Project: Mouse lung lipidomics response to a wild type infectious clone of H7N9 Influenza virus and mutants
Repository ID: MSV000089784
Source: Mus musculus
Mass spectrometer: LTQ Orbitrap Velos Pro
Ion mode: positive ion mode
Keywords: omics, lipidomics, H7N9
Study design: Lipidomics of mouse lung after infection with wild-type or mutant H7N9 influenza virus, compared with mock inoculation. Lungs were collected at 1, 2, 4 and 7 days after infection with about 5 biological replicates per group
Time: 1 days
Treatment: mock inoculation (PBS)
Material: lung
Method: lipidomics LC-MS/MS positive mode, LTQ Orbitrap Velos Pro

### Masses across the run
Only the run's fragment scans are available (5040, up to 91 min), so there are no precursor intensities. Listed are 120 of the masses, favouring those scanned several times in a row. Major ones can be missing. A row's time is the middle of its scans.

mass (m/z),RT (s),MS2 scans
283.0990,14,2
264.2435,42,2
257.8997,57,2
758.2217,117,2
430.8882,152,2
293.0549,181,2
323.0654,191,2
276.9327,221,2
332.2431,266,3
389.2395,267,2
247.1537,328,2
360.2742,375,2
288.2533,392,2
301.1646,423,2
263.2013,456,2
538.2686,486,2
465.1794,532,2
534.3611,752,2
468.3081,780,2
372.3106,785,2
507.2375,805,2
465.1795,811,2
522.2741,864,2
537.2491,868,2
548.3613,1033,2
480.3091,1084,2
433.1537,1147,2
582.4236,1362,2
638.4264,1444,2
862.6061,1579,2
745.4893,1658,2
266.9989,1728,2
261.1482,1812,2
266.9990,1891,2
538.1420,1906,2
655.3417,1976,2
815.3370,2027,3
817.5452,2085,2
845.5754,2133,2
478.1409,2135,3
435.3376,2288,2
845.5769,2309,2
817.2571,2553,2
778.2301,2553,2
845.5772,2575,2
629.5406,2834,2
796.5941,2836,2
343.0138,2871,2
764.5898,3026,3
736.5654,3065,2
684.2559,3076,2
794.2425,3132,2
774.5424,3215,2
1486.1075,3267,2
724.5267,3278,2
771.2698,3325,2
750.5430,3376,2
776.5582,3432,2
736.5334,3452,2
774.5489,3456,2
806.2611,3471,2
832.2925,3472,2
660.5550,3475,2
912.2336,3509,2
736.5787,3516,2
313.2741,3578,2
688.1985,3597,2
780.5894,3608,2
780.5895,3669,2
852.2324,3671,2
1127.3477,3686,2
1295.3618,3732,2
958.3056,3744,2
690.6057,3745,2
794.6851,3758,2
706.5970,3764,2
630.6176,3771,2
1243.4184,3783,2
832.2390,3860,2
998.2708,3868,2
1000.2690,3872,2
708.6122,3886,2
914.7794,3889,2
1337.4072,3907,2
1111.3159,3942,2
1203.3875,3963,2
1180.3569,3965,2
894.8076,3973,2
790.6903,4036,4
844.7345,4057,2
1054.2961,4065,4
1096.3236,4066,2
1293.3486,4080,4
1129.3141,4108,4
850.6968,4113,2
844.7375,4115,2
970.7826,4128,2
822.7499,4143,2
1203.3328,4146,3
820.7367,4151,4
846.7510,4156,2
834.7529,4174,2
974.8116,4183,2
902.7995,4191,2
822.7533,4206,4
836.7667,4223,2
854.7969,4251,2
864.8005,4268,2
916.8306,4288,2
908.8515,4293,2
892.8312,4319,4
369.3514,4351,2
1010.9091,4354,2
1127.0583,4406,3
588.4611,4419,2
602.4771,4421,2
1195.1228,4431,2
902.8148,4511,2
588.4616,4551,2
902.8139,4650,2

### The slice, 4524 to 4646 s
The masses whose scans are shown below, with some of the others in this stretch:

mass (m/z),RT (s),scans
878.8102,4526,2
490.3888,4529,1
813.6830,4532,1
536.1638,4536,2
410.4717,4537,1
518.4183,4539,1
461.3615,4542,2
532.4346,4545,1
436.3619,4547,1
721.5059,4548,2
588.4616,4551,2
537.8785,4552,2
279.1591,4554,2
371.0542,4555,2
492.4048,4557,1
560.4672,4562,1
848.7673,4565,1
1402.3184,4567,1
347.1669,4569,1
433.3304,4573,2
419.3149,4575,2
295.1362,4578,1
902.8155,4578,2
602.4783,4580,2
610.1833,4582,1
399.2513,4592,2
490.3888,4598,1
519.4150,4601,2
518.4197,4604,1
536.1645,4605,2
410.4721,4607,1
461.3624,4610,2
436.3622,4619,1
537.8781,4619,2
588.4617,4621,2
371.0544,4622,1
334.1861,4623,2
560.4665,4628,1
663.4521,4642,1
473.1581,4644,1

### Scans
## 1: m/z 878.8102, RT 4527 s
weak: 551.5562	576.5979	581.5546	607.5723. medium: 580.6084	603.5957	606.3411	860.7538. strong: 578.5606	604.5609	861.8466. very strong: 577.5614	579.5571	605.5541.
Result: Ion formula probably C55H106NO6+. What was isolated is the M+2 isotope of that ion.

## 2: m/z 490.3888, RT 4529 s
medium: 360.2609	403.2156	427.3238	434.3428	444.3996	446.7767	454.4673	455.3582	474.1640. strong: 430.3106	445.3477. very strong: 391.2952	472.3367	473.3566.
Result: Ion formula probably C30H52NO4+.

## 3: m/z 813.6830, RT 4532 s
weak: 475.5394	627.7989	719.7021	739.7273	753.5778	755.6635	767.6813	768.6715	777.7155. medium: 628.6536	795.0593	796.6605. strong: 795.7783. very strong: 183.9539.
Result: Ion formula probably C47H94N2O6P+. A better scan would help confirm this.

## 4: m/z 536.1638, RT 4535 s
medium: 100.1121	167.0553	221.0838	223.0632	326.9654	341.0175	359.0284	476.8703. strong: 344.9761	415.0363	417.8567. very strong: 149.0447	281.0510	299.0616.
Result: Low-mass fragments fit 149.0447 C5H9O5+, 100.1121 C6H14N+. Formula: undetermined. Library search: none.

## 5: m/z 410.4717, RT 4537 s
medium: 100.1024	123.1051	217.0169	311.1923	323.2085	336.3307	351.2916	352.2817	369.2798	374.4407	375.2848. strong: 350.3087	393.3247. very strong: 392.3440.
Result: Ion formula probably C28H60N+. Some main peaks are unassigned, so the spectrum may be mixed.

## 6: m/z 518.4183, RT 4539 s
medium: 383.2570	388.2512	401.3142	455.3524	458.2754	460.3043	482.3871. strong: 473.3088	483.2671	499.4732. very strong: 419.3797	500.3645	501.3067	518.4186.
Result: Ion formula probably C32H56NO4+. A better scan would help confirm this. Some main peaks are unassigned, so the spectrum may be mixed.

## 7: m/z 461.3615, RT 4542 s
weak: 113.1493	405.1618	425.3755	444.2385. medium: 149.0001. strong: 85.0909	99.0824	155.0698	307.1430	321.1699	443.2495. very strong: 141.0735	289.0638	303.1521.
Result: Composition C29H49O4+; not identified further. A better scan would help confirm this. Some main peaks are unassigned, so the spectrum may be mixed.

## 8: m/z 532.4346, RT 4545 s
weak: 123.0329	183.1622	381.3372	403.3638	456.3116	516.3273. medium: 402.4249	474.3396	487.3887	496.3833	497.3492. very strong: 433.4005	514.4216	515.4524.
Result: Ion formula probably C33H58NO4+. A better scan would help confirm this.

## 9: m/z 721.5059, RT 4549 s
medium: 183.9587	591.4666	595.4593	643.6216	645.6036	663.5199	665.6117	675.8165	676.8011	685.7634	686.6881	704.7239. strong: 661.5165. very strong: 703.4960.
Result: Losses from the precursor: H2O to 703.4960. Candidate ion formulas, none certain: C44H70N2O4P+, score 0.09. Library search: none.

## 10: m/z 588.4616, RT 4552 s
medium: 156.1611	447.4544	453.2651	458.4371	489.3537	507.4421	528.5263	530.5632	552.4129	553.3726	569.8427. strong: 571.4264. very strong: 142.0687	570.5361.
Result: Ion formula probably C36H62NO5+.

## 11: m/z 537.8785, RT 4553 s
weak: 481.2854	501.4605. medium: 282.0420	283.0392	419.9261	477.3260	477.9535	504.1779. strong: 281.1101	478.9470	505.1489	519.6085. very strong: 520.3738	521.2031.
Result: Likely inorganic or metal-containing ion. A better scan would help confirm this.

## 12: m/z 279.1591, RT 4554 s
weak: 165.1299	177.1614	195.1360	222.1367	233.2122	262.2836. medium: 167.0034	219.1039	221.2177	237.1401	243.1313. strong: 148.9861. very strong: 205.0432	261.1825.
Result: Composition C16H23O4+; not identified further. A better scan would help confirm this. Some main peaks are unassigned, so the spectrum may be mixed.

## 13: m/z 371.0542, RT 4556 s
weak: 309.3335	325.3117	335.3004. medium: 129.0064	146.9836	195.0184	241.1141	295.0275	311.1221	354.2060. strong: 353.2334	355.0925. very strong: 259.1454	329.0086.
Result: Likely metal adduct ion. A better scan would help confirm this.

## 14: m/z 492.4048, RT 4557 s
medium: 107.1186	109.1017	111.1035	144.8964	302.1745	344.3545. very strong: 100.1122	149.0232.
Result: Low-mass fragments fit 109.1017 C8H13+, 100.1122 C6H14N+. Formula: undetermined. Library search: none.

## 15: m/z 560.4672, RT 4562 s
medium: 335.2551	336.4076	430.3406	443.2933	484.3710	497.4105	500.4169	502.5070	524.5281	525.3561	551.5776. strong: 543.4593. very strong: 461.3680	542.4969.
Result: Ion formula probably C35H62NO4+. A better scan would help confirm this.

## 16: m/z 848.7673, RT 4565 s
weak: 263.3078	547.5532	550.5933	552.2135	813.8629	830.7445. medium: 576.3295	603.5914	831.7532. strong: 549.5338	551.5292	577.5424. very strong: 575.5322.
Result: Composition C53H102NO6+; not identified further. A better scan would help confirm this.

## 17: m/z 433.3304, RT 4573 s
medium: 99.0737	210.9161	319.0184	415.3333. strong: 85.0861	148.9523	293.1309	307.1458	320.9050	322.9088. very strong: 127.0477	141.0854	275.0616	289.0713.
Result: Ion formula probably C27H45O4+. Some main peaks are unassigned, so the spectrum may be mixed.

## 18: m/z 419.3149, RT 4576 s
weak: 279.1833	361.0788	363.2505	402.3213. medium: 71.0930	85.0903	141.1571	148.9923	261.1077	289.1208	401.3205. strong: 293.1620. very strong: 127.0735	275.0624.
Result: Composition C26H43O4+; not identified further. A better scan would help confirm this. Some main peaks are unassigned, so the spectrum may be mixed.

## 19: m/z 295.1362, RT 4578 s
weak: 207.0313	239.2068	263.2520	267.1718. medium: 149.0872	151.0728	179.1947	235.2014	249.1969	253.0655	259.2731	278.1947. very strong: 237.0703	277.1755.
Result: Likely siloxane background ion. A better scan would help confirm this.

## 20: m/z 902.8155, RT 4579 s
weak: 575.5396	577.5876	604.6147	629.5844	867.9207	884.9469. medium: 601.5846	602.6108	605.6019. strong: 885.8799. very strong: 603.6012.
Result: Ion formula probably C57H108NO6+. Some main peaks are unassigned, so the spectrum may be mixed.

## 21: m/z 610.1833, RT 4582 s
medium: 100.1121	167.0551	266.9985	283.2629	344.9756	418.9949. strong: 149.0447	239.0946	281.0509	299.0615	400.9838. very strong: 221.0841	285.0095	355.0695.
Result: Low-mass fragments fit 149.0447 C5H9O5+, 100.1121 C6H14N+. Formula: undetermined. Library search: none.

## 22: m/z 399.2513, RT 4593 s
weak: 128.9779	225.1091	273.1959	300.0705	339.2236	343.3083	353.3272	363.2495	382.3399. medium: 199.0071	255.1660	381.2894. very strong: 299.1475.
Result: Composition C18H40O7P+; not identified further. A better scan would help confirm this. Some main peaks are unassigned, so the spectrum may be mixed.

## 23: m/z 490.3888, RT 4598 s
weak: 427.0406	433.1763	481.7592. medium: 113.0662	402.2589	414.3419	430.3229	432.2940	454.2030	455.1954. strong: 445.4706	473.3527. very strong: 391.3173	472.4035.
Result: Ion formula probably C30H52NO4+. A better scan would help confirm this.

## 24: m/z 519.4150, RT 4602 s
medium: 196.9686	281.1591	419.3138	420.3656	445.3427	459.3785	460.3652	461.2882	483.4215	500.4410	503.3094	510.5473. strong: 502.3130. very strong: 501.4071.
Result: Ion formula probably C31H55N2O4+.

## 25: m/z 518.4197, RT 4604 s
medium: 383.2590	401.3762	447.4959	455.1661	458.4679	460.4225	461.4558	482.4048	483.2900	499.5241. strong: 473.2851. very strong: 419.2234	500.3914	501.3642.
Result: Ion formula probably C32H56NO4+. Some main peaks are unassigned, so the spectrum may be mixed.

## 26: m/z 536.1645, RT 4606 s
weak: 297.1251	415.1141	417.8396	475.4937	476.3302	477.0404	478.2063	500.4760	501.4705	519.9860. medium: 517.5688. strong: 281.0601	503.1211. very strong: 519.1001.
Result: Likely siloxane background ion. A better scan would help confirm this.

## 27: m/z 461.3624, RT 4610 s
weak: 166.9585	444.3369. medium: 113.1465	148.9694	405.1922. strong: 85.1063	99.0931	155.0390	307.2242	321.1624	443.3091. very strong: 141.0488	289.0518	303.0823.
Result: Composition C29H49O4+; not identified further. A better scan would help confirm this. Some main peaks are unassigned, so the spectrum may be mixed.

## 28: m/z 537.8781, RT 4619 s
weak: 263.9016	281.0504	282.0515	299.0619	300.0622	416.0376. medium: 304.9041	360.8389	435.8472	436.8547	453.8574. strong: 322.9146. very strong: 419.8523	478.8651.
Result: Likely inorganic or metal-containing ion.

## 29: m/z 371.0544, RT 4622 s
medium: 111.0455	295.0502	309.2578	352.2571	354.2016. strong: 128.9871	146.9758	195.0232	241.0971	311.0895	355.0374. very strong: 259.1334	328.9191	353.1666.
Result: Likely metal adduct ion. A better scan would help confirm this.

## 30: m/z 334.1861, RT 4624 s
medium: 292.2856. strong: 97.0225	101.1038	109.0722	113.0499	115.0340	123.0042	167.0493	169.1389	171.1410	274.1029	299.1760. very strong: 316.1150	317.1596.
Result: Losses from the precursor: NH3 to 317.1596. Formula: undetermined. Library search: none.

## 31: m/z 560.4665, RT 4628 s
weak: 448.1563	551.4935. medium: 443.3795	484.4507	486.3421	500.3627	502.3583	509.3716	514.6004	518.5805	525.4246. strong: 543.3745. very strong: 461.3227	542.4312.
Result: Ion formula probably C35H62NO4+. A better scan would help confirm this.

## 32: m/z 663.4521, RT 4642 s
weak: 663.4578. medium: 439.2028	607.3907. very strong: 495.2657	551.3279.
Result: Losses from the precursor: C4H8 to 607.3907. [M+H]+ of C42H63O4P, probably Tris(2,4-di-tert-butylphenyl)phosphate, CC(C)(C)c1ccc(OP(=O)(Oc2ccc(C(C)(C)C)cc2C(C)(C)C)Oc2ccc(C(C)(C)C)cc2C(C)(C)C)c(C(C)(C)C)c1. Class: Organic phosphoric acids and derivatives.
Possible structures for C42H63O4P [M+H]+ (probability):
Tris(2,4-di-tert-butylphenyl)phosphate, CC(C)(C)c1ccc(OP(=O)(Oc2ccc(C(C)(C)C)cc2C(C)(C)C)Oc2ccc(C(C)(C)C)cc2C(C)(C)C)c(C(C)(C)C)c1 (80%)
tris(3,5-ditert-butylphenyl) phosphate, CC(C)(C)c1cc(OP(=O)(Oc2cc(C(C)(C)C)cc(C(C)(C)C)c2)Oc2cc(C(C)(C)C)cc(C(C)(C)C)c2)cc(C(C)(C)C)c1 (4%)
not listed (16%)

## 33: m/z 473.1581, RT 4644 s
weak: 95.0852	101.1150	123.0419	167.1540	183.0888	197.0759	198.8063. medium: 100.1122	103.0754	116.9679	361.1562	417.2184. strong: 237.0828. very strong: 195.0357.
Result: Low-mass fragments fit 103.0754 C5H11O2+, 100.1122 C6H14N+. Formula: undetermined. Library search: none.

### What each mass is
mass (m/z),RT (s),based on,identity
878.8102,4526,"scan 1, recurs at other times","perhaps an isotope peak of C55H106NO6+ (perhaps background, or a peak's tail)"
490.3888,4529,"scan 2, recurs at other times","tentatively C30H52NO4+ (perhaps background, or a peak's tail)"
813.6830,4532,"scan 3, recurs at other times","tentatively C47H94N2O6P+ (perhaps background, or a peak's tail)"
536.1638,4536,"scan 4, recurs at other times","unknown (perhaps background, or a peak's tail)"
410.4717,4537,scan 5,tentatively C28H60N+ (the spectrum may be mixed)
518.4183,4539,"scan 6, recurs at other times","tentatively C32H56NO4+ (the spectrum may be mixed) (perhaps background, or a peak's tail)"
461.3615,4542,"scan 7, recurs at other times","probably C29H49O4+ (the spectrum may be mixed) (perhaps background, or a peak's tail)"
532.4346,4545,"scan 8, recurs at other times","tentatively C33H58NO4+ (perhaps background, or a peak's tail)"
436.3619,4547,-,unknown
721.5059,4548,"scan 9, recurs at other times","unknown (perhaps background, or a peak's tail)"
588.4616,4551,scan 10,tentatively C36H62NO5+
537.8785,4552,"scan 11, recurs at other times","probably an inorganic or metal-containing ion (perhaps background, or a peak's tail)"
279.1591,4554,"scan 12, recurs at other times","probably C16H23O4+ (the spectrum may be mixed) (perhaps background, or a peak's tail)"
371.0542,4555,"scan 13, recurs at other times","probably a metal adduct ion (perhaps background, or a peak's tail)"
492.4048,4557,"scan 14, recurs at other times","unknown (perhaps background, or a peak's tail)"
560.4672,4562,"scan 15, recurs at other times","tentatively C35H62NO4+ (perhaps background, or a peak's tail)"
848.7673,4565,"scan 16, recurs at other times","probably C53H102NO6+ (perhaps background, or a peak's tail)"
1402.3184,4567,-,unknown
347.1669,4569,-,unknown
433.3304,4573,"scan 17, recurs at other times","tentatively C27H45O4+ (the spectrum may be mixed) (perhaps background, or a peak's tail)"
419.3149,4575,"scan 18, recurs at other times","probably C26H43O4+ (the spectrum may be mixed) (perhaps background, or a peak's tail)"
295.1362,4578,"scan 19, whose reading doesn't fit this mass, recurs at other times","unknown (perhaps background, or a peak's tail)"
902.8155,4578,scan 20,tentatively C57H108NO6+ (the spectrum may be mixed)
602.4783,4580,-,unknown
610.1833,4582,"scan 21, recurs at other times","unknown (perhaps background, or a peak's tail)"
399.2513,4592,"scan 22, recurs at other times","probably C18H40O7P+ (the spectrum may be mixed) (perhaps background, or a peak's tail)"
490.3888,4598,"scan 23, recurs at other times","tentatively C30H52NO4+ (perhaps background, or a peak's tail)"
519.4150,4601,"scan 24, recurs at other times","tentatively C31H55N2O4+ (perhaps background, or a peak's tail)"
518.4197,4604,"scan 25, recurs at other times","tentatively C32H56NO4+ (the spectrum may be mixed) (perhaps background, or a peak's tail)"
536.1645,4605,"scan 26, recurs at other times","probably a siloxane background ion (perhaps background, or a peak's tail)"
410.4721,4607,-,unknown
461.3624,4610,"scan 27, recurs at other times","probably C29H49O4+ (the spectrum may be mixed) (perhaps background, or a peak's tail)"
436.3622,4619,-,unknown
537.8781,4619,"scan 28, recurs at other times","probably an inorganic or metal-containing ion (perhaps background, or a peak's tail)"
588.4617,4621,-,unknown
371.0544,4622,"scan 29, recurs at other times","probably a metal adduct ion (perhaps background, or a peak's tail)"
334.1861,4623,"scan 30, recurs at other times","unknown (perhaps background, or a peak's tail)"
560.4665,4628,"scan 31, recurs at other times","tentatively C35H62NO4+ (perhaps background, or a peak's tail)"
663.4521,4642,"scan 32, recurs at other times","likely Tris(2,4-di-tert-butylphenyl)phosphate, C42H63O4P [M+H]+, usually a lab contaminant (perhaps background, or a peak's tail)"
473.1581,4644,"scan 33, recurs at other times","unknown (perhaps background, or a peak's tail)"